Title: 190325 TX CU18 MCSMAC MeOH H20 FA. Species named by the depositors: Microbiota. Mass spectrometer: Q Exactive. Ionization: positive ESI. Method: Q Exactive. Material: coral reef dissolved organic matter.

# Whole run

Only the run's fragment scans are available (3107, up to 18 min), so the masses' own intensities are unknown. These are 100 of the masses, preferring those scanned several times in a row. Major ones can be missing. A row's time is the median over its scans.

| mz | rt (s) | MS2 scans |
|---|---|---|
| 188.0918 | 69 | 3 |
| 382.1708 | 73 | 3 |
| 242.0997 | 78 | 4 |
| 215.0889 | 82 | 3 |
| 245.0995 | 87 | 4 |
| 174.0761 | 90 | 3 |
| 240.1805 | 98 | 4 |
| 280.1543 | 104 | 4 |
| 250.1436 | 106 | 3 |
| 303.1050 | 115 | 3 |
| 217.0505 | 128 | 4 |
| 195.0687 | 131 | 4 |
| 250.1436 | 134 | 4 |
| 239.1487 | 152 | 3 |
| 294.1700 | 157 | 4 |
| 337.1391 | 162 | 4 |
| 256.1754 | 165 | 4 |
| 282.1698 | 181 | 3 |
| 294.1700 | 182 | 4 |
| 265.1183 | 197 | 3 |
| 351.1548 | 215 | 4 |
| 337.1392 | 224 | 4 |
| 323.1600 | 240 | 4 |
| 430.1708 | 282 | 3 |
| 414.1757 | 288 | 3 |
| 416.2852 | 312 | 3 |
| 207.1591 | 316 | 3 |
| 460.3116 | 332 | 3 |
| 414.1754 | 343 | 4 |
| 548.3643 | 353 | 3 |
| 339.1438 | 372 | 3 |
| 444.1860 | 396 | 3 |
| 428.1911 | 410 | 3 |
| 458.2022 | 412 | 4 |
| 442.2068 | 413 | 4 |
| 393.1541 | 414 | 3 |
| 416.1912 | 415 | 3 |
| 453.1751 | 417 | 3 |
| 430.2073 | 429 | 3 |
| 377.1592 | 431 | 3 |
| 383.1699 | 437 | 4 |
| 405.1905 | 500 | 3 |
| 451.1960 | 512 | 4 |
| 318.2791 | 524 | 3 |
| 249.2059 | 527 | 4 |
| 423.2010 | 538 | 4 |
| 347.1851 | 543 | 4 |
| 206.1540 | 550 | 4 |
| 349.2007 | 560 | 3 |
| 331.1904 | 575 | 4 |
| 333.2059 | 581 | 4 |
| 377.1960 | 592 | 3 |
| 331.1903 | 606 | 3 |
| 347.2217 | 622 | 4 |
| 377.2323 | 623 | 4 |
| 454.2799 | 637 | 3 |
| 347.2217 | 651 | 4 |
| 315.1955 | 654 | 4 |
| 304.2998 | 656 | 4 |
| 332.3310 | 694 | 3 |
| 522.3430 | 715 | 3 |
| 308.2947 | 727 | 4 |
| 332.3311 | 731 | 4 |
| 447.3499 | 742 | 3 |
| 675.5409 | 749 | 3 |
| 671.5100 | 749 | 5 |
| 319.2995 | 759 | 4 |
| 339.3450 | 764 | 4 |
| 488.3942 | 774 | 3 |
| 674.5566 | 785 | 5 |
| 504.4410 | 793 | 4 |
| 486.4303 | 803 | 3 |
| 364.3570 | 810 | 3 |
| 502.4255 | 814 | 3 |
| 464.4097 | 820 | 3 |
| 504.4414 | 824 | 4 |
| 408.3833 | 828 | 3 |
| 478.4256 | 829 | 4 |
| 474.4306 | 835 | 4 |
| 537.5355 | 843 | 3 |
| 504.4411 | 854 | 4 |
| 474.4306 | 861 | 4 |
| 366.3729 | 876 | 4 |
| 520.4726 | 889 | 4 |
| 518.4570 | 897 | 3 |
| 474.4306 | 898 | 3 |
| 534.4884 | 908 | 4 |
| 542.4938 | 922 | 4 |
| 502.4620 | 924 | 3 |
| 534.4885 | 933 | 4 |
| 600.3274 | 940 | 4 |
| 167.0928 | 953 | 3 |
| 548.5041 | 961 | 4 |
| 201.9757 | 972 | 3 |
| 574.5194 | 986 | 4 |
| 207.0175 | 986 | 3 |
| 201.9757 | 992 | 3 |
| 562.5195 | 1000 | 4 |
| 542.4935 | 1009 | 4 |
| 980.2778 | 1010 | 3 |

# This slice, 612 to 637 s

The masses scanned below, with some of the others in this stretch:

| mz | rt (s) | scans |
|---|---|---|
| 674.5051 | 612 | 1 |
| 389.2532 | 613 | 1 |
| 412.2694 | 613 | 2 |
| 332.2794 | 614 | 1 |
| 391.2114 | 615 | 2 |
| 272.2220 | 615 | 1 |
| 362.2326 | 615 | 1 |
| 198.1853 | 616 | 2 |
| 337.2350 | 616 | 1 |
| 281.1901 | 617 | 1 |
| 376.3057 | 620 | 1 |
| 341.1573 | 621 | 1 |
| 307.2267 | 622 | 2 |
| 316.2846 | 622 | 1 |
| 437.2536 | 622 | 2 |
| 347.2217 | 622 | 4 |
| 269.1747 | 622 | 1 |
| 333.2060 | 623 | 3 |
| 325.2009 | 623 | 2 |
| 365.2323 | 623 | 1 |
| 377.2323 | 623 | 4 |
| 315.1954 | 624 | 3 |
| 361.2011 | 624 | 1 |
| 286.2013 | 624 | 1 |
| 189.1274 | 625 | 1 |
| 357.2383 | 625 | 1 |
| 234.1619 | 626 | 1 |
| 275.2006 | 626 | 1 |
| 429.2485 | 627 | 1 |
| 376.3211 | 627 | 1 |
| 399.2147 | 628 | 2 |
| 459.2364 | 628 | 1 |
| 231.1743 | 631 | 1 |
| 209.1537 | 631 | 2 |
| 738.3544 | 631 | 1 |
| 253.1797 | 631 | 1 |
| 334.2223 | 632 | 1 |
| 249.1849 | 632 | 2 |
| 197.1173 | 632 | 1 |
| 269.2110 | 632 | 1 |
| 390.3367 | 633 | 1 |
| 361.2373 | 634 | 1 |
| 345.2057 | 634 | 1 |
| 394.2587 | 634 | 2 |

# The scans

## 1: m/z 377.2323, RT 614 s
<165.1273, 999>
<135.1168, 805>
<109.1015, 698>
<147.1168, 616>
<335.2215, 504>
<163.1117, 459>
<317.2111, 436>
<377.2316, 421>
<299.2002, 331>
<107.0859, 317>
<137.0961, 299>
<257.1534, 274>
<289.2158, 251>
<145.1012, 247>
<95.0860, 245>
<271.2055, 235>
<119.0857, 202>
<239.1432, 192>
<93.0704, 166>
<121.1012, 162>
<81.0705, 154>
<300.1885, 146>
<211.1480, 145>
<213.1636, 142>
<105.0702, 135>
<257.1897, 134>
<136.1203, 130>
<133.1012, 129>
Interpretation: Ion formula C22H33O5+; adduct and structure open. Estimated probability 1.00.
Peak formulas, by exact mass:
  m/z 81.0705 C6H9+
  m/z 93.0704 C7H9+
  m/z 95.0860 C7H11+
  m/z 105.0702 C8H9+
  m/z 107.0859 C8H11+
  m/z 109.1015 C8H13+
  m/z 119.0857 C9H11+
  m/z 121.1012 C9H13+
  m/z 133.1012 C10H13+
  m/z 135.1168 C10H15+
  m/z 137.0961 C9H13O+
  m/z 145.1012 C11H13+
  m/z 147.1168 C11H15+
  m/z 163.1117 C11H15O+
  m/z 165.1273 C11H17O+
  m/z 211.1480 C16H19+
  m/z 213.1636 C16H21+
  m/z 257.1534 C17H21O2+
  m/z 257.1897 C18H25O+
  m/z 271.2055 C19H27O+
  m/z 317.2111 C20H29O3+
  m/z 335.2215 C20H31O4+
  m/z 377.2316 C22H33O5+ precursor

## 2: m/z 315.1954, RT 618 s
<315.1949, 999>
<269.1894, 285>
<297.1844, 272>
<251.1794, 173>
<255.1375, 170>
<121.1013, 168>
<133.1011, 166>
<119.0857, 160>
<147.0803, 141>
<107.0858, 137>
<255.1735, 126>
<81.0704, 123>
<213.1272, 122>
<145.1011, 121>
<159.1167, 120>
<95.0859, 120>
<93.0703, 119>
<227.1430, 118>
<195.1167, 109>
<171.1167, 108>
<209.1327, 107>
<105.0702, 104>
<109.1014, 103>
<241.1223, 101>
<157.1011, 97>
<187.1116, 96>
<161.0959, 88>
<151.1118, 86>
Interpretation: Ion formula C20H27O3+; adduct and structure open. Estimated probability 0.99.
Peak formulas, by exact mass:
  m/z 81.0704 C6H9+
  m/z 93.0703 C7H9+
  m/z 95.0859 C7H11+
  m/z 105.0702 C8H9+
  m/z 107.0858 C8H11+
  m/z 109.1014 C8H13+
  m/z 119.0857 C9H11+
  m/z 121.1013 C9H13+
  m/z 133.1011 C10H13+
  m/z 145.1011 C11H13+
  m/z 147.0803 C10H11O+
  m/z 151.1118 C10H15O+
  m/z 157.1011 C12H13+
  m/z 159.1167 C12H15+
  m/z 161.0959 C11H13O+
  m/z 171.1167 C13H15+
  m/z 187.1116 C13H15O+
  m/z 195.1167 C15H15+
  m/z 209.1327 C16H17+
  m/z 213.1272 C15H17O+
  m/z 227.1430 C16H19O+
  m/z 241.1223 C16H17O2+
  m/z 251.1794 C19H23+
  m/z 315.1949 C20H27O3+ precursor

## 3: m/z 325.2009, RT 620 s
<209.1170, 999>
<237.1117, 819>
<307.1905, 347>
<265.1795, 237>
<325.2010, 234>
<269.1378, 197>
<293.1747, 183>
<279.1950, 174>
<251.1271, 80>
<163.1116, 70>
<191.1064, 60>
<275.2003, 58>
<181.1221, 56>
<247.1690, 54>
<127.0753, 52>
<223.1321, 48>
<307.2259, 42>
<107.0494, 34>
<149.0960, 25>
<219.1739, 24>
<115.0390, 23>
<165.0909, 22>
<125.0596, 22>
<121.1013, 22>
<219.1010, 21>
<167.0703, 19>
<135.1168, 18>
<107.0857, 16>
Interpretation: Ion C18H29O5+, likely [M+H]+ of C18H28O5; structure open. Estimated probability 0.88.
Peak formulas, by exact mass:
  m/z 127.0753 C7H11O2+
  m/z 163.1116 C11H15O+
  m/z 181.1221 C11H17O2+
  m/z 191.1064 C12H15O2+
  m/z 209.1170 C12H17O3+
  m/z 237.1117 C13H17O4+
  m/z 247.1690 C16H23O2+
  m/z 265.1795 C16H25O3+
  m/z 293.1747 C17H25O4+
  m/z 307.1905 C18H27O4+
  m/z 325.2010 C18H29O5+ precursor

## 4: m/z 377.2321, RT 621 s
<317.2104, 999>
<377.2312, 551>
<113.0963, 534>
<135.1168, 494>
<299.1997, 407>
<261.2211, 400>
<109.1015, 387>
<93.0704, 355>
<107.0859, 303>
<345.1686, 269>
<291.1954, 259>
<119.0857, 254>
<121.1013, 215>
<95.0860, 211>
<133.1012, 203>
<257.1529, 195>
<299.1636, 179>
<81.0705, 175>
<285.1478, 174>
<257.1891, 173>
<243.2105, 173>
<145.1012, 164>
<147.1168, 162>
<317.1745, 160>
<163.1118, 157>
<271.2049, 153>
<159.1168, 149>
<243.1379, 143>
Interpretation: Ion C22H33O5+, likely [M+H]+ of C22H32O5; structure open. Estimated probability 0.83.
Peak formulas, by exact mass:
  m/z 81.0705 C6H9+
  m/z 93.0704 C7H9+
  m/z 95.0860 C7H11+
  m/z 107.0859 C8H11+
  m/z 109.1015 C8H13+
  m/z 113.0963 C7H13O+
  m/z 119.0857 C9H11+
  m/z 121.1013 C9H13+
  m/z 133.1012 C10H13+
  m/z 135.1168 C10H15+
  m/z 145.1012 C11H13+
  m/z 147.1168 C11H15+
  m/z 159.1168 C12H15+
  m/z 163.1118 C11H15O+
  m/z 243.1379 C16H19O2+
  m/z 243.2105 C18H27+
  m/z 261.2211 C18H29O+
  m/z 291.1954 C18H27O3+
  m/z 317.1745 C19H25O4+
  m/z 377.2312 C22H33O5+ precursor

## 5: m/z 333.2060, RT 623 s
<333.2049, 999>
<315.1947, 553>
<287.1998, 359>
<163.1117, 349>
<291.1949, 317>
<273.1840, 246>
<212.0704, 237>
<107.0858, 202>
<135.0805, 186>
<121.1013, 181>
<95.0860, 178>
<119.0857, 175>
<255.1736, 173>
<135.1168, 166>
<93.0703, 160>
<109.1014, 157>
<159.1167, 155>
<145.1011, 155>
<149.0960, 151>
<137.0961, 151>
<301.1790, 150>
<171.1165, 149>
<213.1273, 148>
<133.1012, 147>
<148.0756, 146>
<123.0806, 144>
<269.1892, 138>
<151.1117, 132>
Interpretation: Ion formula C20H29O4+; adduct and structure open. Estimated probability 1.00.
Peak formulas, by exact mass:
  m/z 93.0703 C7H9+
  m/z 95.0860 C7H11+
  m/z 107.0858 C8H11+
  m/z 109.1014 C8H13+
  m/z 119.0857 C9H11+
  m/z 121.1013 C9H13+
  m/z 123.0806 C8H11O+
  m/z 133.1012 C10H13+
  m/z 135.0805 C9H11O+
  m/z 135.1168 C10H15+
  m/z 137.0961 C9H13O+
  m/z 145.1011 C11H13+
  m/z 149.0960 C10H13O+
  m/z 151.1117 C10H15O+
  m/z 159.1167 C12H15+
  m/z 163.1117 C11H15O+
  m/z 171.1165 C13H15+
  m/z 213.1273 C15H17O+
  m/z 333.2049 C20H29O4+ precursor

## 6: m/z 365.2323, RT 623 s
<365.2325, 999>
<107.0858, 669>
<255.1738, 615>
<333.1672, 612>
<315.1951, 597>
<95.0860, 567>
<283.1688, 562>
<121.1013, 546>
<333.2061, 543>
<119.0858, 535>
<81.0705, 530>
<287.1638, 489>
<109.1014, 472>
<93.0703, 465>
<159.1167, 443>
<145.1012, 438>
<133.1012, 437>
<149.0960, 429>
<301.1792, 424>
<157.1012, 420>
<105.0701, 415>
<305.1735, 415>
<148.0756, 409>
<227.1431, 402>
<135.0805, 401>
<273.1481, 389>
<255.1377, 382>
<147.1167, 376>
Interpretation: Ion formula C21H33O5+; adduct and structure open. Estimated probability 1.00.
Peak formulas, by exact mass:
  m/z 81.0705 C6H9+
  m/z 93.0703 C7H9+
  m/z 95.0860 C7H11+
  m/z 105.0701 C8H9+
  m/z 107.0858 C8H11+
  m/z 109.1014 C8H13+
  m/z 119.0858 C9H11+
  m/z 121.1013 C9H13+
  m/z 133.1012 C10H13+
  m/z 135.0805 C9H11O+
  m/z 145.1012 C11H13+
  m/z 147.1167 C11H15+
  m/z 149.0960 C10H13O+
  m/z 157.1012 C12H13+
  m/z 159.1167 C12H15+
  m/z 333.2061 C20H29O4+
  m/z 365.2325 C21H33O5+ precursor

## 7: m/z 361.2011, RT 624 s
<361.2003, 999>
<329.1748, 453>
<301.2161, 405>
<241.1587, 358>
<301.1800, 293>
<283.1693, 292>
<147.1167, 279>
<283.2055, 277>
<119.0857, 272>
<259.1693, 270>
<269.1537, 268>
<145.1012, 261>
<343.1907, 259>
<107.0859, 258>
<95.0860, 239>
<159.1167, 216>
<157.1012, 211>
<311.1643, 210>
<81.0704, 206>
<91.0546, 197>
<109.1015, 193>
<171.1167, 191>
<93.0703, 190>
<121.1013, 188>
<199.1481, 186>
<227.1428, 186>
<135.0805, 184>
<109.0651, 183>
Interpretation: Ion formula C21H29O5+; adduct and structure open. Estimated probability 0.98.
Peak formulas, by exact mass:
  m/z 81.0704 C6H9+
  m/z 91.0546 C7H7+
  m/z 93.0703 C7H9+
  m/z 95.0860 C7H11+
  m/z 107.0859 C8H11+
  m/z 109.0651 C7H9O+
  m/z 109.1015 C8H13+
  m/z 119.0857 C9H11+
  m/z 121.1013 C9H13+
  m/z 135.0805 C9H11O+
  m/z 145.1012 C11H13+
  m/z 147.1167 C11H15+
  m/z 157.1012 C12H13+
  m/z 159.1167 C12H15+
  m/z 171.1167 C13H15+
  m/z 199.1481 C15H19+
  m/z 227.1428 C16H19O+
  m/z 241.1587 C17H21O+
  m/z 259.1693 C17H23O2+
  m/z 269.1537 C18H21O2+
  m/z 283.1693 C19H23O2+
  m/z 283.2055 C20H27O+
  m/z 301.1800 C19H25O3+
  m/z 311.1643 C20H23O3+
  m/z 329.1748 C20H25O4+
  m/z 343.1907 C21H27O4+
  m/z 361.2003 C21H29O5+ precursor

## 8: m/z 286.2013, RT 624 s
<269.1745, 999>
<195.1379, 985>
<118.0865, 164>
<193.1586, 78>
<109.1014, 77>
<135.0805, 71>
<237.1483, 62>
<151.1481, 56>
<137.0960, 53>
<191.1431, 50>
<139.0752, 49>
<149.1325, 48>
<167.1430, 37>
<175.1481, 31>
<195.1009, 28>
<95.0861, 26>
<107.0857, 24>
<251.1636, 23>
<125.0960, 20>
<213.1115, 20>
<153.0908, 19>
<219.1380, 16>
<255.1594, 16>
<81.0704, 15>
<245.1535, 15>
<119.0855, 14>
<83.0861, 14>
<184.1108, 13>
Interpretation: Ion C15H28NO4+, likely [M+NH4]+ of C15H24O4; structure open. Estimated probability 0.99.
Peak formulas, by exact mass:
  m/z 109.1014 C8H13+
  m/z 135.0805 C9H11O+
  m/z 137.0960 C9H13O+
  m/z 139.0752 C8H11O2+
  m/z 149.1325 C11H17+
  m/z 151.1481 C11H19+
  m/z 191.1431 C13H19O+
  m/z 193.1586 C13H21O+
  m/z 195.1379 C12H19O2+
  m/z 237.1483 C14H21O3+
  m/z 269.1745 C15H25O4+

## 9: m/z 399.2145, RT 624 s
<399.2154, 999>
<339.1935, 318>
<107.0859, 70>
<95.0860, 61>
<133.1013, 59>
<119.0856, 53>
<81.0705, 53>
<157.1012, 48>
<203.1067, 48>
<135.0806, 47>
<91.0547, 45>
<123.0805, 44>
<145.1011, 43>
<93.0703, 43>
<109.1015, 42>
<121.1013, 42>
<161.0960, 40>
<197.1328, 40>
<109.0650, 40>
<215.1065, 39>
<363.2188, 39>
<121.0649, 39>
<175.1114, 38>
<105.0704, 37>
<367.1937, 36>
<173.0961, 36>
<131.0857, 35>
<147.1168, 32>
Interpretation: Comes out with scan 4, and together they fit one molecule, C22H32O5, as [M+H]+ there and [M+Na]+ here. That would make the ion C22H32NaO5+.
Peak formulas, by exact mass:
  m/z 81.0705 C6H9+
  m/z 91.0547 C7H7+
  m/z 93.0703 C7H9+
  m/z 95.0860 C7H11+
  m/z 105.0704 C8H9+
  m/z 107.0859 C8H11+
  m/z 109.0650 C7H9O+
  m/z 109.1015 C8H13+
  m/z 119.0856 C9H11+
  m/z 121.0649 C8H9O+
  m/z 121.1013 C9H13+
  m/z 123.0805 C8H11O+
  m/z 131.0857 C10H11+
  m/z 133.1013 C10H13+
  m/z 135.0806 C9H11O+
  m/z 145.1011 C11H13+
  m/z 147.1168 C11H15+
  m/z 157.1012 C12H13+
  m/z 161.0960 C11H13O+
  m/z 173.0961 C12H13O+
  m/z 175.1114 C12H15O+
  m/z 197.1328 C15H17+
  m/z 203.1067 C13H15O2+
  m/z 215.1065 C14H15O2+
  m/z 339.1935 C20H28NaO3+
  m/z 399.2154 C22H32NaO5+ precursor

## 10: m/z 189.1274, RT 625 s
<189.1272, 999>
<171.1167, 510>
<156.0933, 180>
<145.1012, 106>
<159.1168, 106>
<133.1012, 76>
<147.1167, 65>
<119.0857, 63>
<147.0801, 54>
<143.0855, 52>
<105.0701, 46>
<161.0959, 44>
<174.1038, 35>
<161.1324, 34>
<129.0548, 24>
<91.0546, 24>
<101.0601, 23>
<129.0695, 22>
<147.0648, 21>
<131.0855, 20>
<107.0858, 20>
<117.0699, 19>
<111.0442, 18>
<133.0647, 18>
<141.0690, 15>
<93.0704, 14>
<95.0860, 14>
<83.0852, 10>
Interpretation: Ion formula C13H17O+; adduct and structure open. Estimated probability 1.00.
Peak formulas, by exact mass:
  m/z 91.0546 C7H7+
  m/z 105.0701 C8H9+
  m/z 119.0857 C9H11+
  m/z 129.0695 C10H9+
  m/z 133.1012 C10H13+
  m/z 143.0855 C11H11+
  m/z 145.1012 C11H13+
  m/z 147.0801 C10H11O+
  m/z 147.1167 C11H15+
  m/z 156.0933 C12H12+•
  m/z 159.1168 C12H15+
  m/z 161.0959 C11H13O+
  m/z 161.1324 C12H17+
  m/z 171.1167 C13H15+
  m/z 189.1272 C13H17O+ precursor

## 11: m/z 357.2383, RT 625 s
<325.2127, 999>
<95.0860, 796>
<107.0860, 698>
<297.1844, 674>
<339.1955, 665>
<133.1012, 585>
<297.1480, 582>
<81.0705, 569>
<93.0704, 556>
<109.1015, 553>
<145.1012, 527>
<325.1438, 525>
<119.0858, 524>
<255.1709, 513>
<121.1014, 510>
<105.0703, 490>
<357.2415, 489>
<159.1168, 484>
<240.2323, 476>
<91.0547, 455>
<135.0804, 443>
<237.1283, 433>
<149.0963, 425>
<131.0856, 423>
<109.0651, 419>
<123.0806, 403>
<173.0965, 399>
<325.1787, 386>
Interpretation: Best ion formula, uncertain: C18H33N2O5+. This spectrum alone may not be enough to confirm it. Estimated probability 0.76.
Peak formulas, by exact mass:
  m/z 81.0705 C6H9+
  m/z 91.0547 C7H7+
  m/z 93.0704 C7H9+
  m/z 95.0860 C7H11+
  m/z 105.0703 C8H9+
  m/z 107.0860 C8H11+
  m/z 109.0651 C7H9O+
  m/z 109.1015 C8H13+
  m/z 119.0858 C9H11+
  m/z 121.1014 C9H13+
  m/z 123.0806 C8H11O+
  m/z 131.0856 C10H11+
  m/z 133.1012 C10H13+
  m/z 135.0804 C9H11O+
  m/z 145.1012 C11H13+
  m/z 149.0963 C10H13O+
  m/z 159.1168 C12H15+
  m/z 173.0965 C12H13O+
  m/z 240.2323 C15H30NO+
  m/z 255.1709 C13H23N2O3+
  m/z 325.2127 C17H29N2O4+
  m/z 357.2415 C18H33N2O5+ precursor

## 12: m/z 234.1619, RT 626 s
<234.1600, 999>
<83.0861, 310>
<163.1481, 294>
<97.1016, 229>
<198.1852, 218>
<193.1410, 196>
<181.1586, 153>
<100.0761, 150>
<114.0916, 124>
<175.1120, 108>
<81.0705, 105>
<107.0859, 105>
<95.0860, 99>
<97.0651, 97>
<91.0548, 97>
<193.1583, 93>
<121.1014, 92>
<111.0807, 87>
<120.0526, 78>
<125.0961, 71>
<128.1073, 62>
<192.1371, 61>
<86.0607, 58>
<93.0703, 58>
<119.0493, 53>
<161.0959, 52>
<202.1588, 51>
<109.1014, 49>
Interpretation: Mass differences fit HCl to 198.1852. Fragments with one fitting formula: 163.1481 C12H19+, 128.1073 C7H14NO+, 125.0961 C8H13O+, 121.1014 C9H13+, 114.0916 C6H12NO+, 111.0807 C7H11O+, 109.1014 C8H13+, 107.0859 C8H11+, 100.0761 C5H10NO+, 97.1016 C7H13+, 97.0651 C6H9O+, 95.0860 C7H11+, 93.0703 C7H9+, 91.0548 C7H7+, 86.0607 C4H8NO+, 83.0861 C6H11+, 81.0705 C6H9+. Often a marker: 91.0548 (benzyl or tropylium); isomers are possible.

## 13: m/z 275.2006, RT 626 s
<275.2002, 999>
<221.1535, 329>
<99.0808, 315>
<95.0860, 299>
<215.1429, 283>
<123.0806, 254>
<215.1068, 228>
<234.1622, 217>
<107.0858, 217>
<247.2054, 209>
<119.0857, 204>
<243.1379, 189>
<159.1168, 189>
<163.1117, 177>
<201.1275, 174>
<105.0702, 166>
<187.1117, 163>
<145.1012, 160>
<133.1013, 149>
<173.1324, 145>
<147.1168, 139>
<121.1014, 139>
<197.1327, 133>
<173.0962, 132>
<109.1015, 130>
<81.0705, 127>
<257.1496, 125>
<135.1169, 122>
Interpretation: Ion formula C18H27O2+; adduct and structure open. Estimated probability 1.00.
Peak formulas, by exact mass:
  m/z 81.0705 C6H9+
  m/z 95.0860 C7H11+
  m/z 99.0808 C6H11O+
  m/z 105.0702 C8H9+
  m/z 107.0858 C8H11+
  m/z 109.1015 C8H13+
  m/z 119.0857 C9H11+
  m/z 121.1014 C9H13+
  m/z 123.0806 C8H11O+
  m/z 133.1013 C10H13+
  m/z 135.1169 C10H15+
  m/z 145.1012 C11H13+
  m/z 147.1168 C11H15+
  m/z 159.1168 C12H15+
  m/z 163.1117 C11H15O+
  m/z 173.0962 C12H13O+
  m/z 173.1324 C13H17+
  m/z 187.1117 C13H15O+
  m/z 197.1327 C15H17+
  m/z 201.1275 C14H17O+
  m/z 215.1429 C15H19O+
  m/z 221.1535 C14H21O2+
  m/z 234.1622 C15H22O2+•
  m/z 247.2054 C17H27O+
  m/z 275.2002 C18H27O2+ precursor

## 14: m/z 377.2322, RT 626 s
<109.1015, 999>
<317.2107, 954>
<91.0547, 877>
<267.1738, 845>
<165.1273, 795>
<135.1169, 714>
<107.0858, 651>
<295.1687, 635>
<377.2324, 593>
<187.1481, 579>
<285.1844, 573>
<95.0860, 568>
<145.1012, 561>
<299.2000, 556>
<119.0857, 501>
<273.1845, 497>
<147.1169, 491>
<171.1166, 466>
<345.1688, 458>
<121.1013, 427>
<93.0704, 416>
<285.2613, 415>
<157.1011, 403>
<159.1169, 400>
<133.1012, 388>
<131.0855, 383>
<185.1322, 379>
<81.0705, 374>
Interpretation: Ion formula C22H33O5+; adduct and structure open. Estimated probability 1.00.
Peak formulas, by exact mass:
  m/z 81.0705 C6H9+
  m/z 91.0547 C7H7+
  m/z 93.0704 C7H9+
  m/z 95.0860 C7H11+
  m/z 107.0858 C8H11+
  m/z 109.1015 C8H13+
  m/z 119.0857 C9H11+
  m/z 121.1013 C9H13+
  m/z 131.0855 C10H11+
  m/z 133.1012 C10H13+
  m/z 135.1169 C10H15+
  m/z 145.1012 C11H13+
  m/z 147.1169 C11H15+
  m/z 157.1011 C12H13+
  m/z 159.1169 C12H15+
  m/z 165.1273 C11H17O+
  m/z 171.1166 C13H15+
  m/z 185.1322 C14H17+
  m/z 187.1481 C14H19+
  m/z 377.2324 C22H33O5+ precursor

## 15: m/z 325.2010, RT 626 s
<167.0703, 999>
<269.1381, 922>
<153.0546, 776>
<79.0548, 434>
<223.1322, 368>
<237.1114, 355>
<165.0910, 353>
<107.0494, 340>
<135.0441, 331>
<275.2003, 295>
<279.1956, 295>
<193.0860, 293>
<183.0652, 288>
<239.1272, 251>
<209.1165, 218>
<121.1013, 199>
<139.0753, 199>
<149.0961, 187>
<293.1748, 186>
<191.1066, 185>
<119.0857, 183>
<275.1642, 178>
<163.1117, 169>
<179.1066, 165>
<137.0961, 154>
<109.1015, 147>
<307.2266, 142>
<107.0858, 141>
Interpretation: Ion C18H29O5+, likely [M+H]+ of C18H28O5; structure open. Estimated probability 0.88.
Peak formulas, by exact mass:
  m/z 79.0548 C6H7+
  m/z 107.0494 C7H7O+
  m/z 107.0858 C8H11+
  m/z 109.1015 C8H13+
  m/z 119.0857 C9H11+
  m/z 121.1013 C9H13+
  m/z 135.0441 C8H7O2+
  m/z 137.0961 C9H13O+
  m/z 139.0753 C8H11O2+
  m/z 149.0961 C10H13O+
  m/z 153.0546 C8H9O3+
  m/z 163.1117 C11H15O+
  m/z 165.0910 C10H13O2+
  m/z 167.0703 C9H11O3+
  m/z 179.1066 C11H15O2+
  m/z 183.0652 C9H11O4+
  m/z 191.1066 C12H15O2+
  m/z 193.0860 C11H13O3+
  m/z 269.1381 C14H21O5+
  m/z 275.1642 C17H23O3+
  m/z 279.1956 C17H27O3+
  m/z 293.1748 C17H25O4+

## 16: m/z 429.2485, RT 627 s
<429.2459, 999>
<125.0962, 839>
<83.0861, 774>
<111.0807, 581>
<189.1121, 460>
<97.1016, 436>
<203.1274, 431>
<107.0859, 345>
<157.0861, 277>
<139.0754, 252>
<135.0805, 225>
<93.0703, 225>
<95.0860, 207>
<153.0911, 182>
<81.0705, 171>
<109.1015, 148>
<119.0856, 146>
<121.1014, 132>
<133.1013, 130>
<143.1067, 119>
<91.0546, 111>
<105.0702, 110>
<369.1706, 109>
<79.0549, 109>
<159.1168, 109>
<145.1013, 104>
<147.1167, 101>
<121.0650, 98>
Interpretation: Candidate ion formulas, none certain: C22H37O8+ 0.90. Under C22H37O8+: assigned ions: 203.1274 C10H19O4+, 189.1121 C9H17O4+, 159.1168 C12H15+, 157.0861 C8H13O3+, 153.0911 C9H13O2+, 147.1167 C11H15+, 145.1013 C11H13+, 143.1067 C8H15O2+, 139.0754 C8H11O2+, 135.0805 C9H11O+, 133.1013 C10H13+, 125.0962 C8H13O+, 121.1014 C9H13+, 121.0650 C8H9O+, 119.0856 C9H11+, 111.0807 C7H11O+, 109.1015 C8H13+, 107.0859 C8H11+, 105.0702 C8H9+, 97.1016 C7H13+, 95.0860 C7H11+, 93.0703 C7H9+, 91.0546 C7H7+, 83.0861 C6H11+, 81.0705 C6H9+, 79.0549 C6H7+.

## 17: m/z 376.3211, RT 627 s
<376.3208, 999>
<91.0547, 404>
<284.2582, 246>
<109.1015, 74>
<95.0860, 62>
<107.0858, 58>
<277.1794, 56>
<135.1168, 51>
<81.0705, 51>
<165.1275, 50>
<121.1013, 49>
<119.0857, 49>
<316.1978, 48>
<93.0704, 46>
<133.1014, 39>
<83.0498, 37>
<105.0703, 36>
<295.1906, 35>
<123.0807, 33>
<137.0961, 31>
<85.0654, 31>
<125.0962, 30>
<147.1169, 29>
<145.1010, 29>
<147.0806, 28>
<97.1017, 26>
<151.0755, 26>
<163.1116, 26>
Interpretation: Ion C24H42NO2+, likely [M]+ of C24H42NO2; structure open. Estimated probability 0.88.
Peak formulas, by exact mass:
  m/z 81.0705 C6H9+
  m/z 83.0498 C5H7O+
  m/z 85.0654 C5H9O+
  m/z 91.0547 C7H7+
  m/z 93.0704 C7H9+
  m/z 95.0860 C7H11+
  m/z 97.1017 C7H13+
  m/z 105.0703 C8H9+
  m/z 107.0858 C8H11+
  m/z 109.1015 C8H13+
  m/z 119.0857 C9H11+
  m/z 121.1013 C9H13+
  m/z 123.0807 C8H11O+
  m/z 125.0962 C8H13O+
  m/z 133.1014 C10H13+
  m/z 135.1168 C10H15+
  m/z 137.0961 C9H13O+
  m/z 145.1010 C11H13+
  m/z 147.0806 C10H11O+
  m/z 147.1169 C11H15+
  m/z 151.0755 C9H11O2+
  m/z 163.1116 C11H15O+
  m/z 165.1275 C11H17O+
  m/z 284.2582 C17H34NO2+
  m/z 376.3208 C24H42NO2+ precursor

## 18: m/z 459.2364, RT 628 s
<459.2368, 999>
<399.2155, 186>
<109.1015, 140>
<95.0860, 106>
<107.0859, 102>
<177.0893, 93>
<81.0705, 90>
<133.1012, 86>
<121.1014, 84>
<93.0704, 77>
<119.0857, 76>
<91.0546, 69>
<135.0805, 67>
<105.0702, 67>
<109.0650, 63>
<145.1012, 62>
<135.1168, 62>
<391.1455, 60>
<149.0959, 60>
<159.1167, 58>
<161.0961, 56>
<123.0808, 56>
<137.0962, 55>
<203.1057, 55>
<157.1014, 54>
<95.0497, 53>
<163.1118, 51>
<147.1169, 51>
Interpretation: Ion C24H36NaO7+, likely [M+Na]+ of C24H36O7; structure open. Estimated probability 0.95. Likely class: Prenol lipids.
Peak formulas, by exact mass:
  m/z 81.0705 C6H9+
  m/z 91.0546 C7H7+
  m/z 93.0704 C7H9+
  m/z 95.0497 C6H7O+
  m/z 95.0860 C7H11+
  m/z 105.0702 C8H9+
  m/z 107.0859 C8H11+
  m/z 109.0650 C7H9O+
  m/z 109.1015 C8H13+
  m/z 119.0857 C9H11+
  m/z 121.1014 C9H13+
  m/z 123.0808 C8H11O+
  m/z 133.1012 C10H13+
  m/z 135.0805 C9H11O+
  m/z 135.1168 C10H15+
  m/z 137.0962 C9H13O+
  m/z 145.1012 C11H13+
  m/z 147.1169 C11H15+
  m/z 149.0959 C10H13O+
  m/z 157.1014 C12H13+
  m/z 159.1167 C12H15+
  m/z 161.0961 C11H13O+
  m/z 163.1118 C11H15O+
  m/z 177.0893 C9H14NaO2+
  m/z 203.1057 C11H16NaO2+
  m/z 399.2155 C22H32NaO5+
  m/z 459.2368 C24H36NaO7+ precursor

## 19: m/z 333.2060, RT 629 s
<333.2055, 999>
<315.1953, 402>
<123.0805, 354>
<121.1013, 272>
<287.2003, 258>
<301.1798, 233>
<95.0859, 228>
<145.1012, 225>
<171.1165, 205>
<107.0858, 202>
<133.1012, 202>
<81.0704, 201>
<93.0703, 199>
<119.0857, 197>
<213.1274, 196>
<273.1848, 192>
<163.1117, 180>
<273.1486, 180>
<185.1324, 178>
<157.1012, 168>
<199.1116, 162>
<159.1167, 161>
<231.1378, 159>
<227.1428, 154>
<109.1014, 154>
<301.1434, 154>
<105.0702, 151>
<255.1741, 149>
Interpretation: Ion formula C20H29O4+; adduct and structure open. Estimated probability 1.00.
Peak formulas, by exact mass:
  m/z 81.0704 C6H9+
  m/z 93.0703 C7H9+
  m/z 95.0859 C7H11+
  m/z 105.0702 C8H9+
  m/z 107.0858 C8H11+
  m/z 109.1014 C8H13+
  m/z 119.0857 C9H11+
  m/z 121.1013 C9H13+
  m/z 123.0805 C8H11O+
  m/z 133.1012 C10H13+
  m/z 145.1012 C11H13+
  m/z 157.1012 C12H13+
  m/z 159.1167 C12H15+
  m/z 163.1117 C11H15O+
  m/z 171.1165 C13H15+
  m/z 185.1324 C14H17+
  m/z 199.1116 C14H15O+
  m/z 213.1274 C15H17O+
  m/z 227.1428 C16H19O+
  m/z 231.1378 C15H19O2+
  m/z 255.1741 C18H23O+
  m/z 273.1486 C17H21O3+
  m/z 273.1848 C18H25O2+
  m/z 287.2003 C19H27O2+
  m/z 301.1798 C19H25O3+
  m/z 315.1953 C20H27O3+
  m/z 333.2055 C20H29O4+ precursor

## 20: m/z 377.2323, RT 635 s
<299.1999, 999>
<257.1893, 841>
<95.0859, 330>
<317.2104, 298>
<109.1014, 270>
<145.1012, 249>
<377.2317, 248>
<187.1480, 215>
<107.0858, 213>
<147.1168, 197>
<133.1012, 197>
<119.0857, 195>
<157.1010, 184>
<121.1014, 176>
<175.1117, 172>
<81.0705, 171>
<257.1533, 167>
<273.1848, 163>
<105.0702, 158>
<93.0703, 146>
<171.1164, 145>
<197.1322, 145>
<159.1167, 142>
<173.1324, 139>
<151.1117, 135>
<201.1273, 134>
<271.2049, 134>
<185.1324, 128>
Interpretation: Ion C22H33O5+, likely [M+H]+ of C22H32O5; structure open. Estimated probability 0.82.
Peak formulas, by exact mass:
  m/z 81.0705 C6H9+
  m/z 93.0703 C7H9+
  m/z 95.0859 C7H11+
  m/z 105.0702 C8H9+
  m/z 107.0858 C8H11+
  m/z 109.1014 C8H13+
  m/z 119.0857 C9H11+
  m/z 121.1014 C9H13+
  m/z 133.1012 C10H13+
  m/z 145.1012 C11H13+
  m/z 147.1168 C11H15+
  m/z 151.1117 C10H15O+
  m/z 157.1010 C12H13+
  m/z 159.1167 C12H15+
  m/z 171.1164 C13H15+
  m/z 173.1324 C13H17+
  m/z 175.1117 C12H15O+
  m/z 185.1324 C14H17+
  m/z 187.1480 C14H19+
  m/z 197.1322 C15H17+
  m/z 201.1273 C14H17O+
  m/z 257.1533 C17H21O2+
  m/z 273.1848 C18H25O2+
  m/z 377.2317 C22H33O5+ precursor

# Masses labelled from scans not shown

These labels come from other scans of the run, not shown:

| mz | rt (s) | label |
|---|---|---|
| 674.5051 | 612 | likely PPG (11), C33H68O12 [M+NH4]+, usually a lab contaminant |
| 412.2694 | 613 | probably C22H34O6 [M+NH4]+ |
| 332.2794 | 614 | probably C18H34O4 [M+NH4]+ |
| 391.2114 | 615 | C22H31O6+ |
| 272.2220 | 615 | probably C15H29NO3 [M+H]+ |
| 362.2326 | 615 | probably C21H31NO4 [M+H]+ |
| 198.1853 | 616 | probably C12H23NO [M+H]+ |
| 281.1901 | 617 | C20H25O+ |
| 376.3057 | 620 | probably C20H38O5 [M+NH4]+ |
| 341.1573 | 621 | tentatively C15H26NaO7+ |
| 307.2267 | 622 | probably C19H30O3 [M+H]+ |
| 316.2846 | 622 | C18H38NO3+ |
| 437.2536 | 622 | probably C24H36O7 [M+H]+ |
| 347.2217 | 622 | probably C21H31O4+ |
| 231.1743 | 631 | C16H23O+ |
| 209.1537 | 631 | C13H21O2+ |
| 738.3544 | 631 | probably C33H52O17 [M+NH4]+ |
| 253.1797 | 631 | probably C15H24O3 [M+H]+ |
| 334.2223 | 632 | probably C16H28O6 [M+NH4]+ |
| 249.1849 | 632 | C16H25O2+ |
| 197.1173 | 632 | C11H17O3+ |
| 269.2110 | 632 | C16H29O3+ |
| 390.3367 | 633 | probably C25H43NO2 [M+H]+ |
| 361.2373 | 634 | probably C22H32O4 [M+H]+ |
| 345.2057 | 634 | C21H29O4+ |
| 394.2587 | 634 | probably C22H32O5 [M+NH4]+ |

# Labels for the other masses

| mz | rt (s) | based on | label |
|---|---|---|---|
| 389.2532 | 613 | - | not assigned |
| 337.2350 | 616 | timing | probably [M+Na]+ of the molecule that gives 332.2794 (C18H34O4) |
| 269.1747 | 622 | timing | probably [M+H]+ of the molecule that gives 286.2013 (C15H24O4) |
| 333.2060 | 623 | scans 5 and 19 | C20H29O4+ |
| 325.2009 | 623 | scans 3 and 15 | probably C18H28O5 [M+H]+ |
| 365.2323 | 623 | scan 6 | C21H33O5+ |
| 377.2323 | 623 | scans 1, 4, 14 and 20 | probably C22H32O5 [M+H]+ |
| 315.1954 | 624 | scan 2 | C20H27O3+ |
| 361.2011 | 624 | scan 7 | C21H29O5+ |
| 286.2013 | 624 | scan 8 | probably C15H24O4 [M+NH4]+ |
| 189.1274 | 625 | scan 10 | C13H17O+ |
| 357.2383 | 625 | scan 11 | tentatively C18H33N2O5+ |
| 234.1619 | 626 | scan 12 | not assigned |
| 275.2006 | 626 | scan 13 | C18H27O2+ |
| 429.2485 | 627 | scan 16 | not assigned |
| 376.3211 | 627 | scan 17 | probably C24H42NO2 [M]+ |
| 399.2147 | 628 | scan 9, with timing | probably [M+Na]+ of the molecule that gives 377.2323 (C22H32O5) |
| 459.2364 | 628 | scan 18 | probably C24H36O7 [M+Na]+ |

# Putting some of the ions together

- At 614 s, 2 masses probably come from one molecule, C18H34O4: 332.2794 [M+NH4]+ and 337.2350 [M+Na]+.
- At 623 s, 2 masses probably come from one molecule, C22H32O5: 377.2323 [M+H]+ and 399.2147 [M+Na]+.
- At 624 s, 2 masses probably come from one molecule, C15H24O4: 286.2013 [M+NH4]+ and 269.1747 [M+H]+.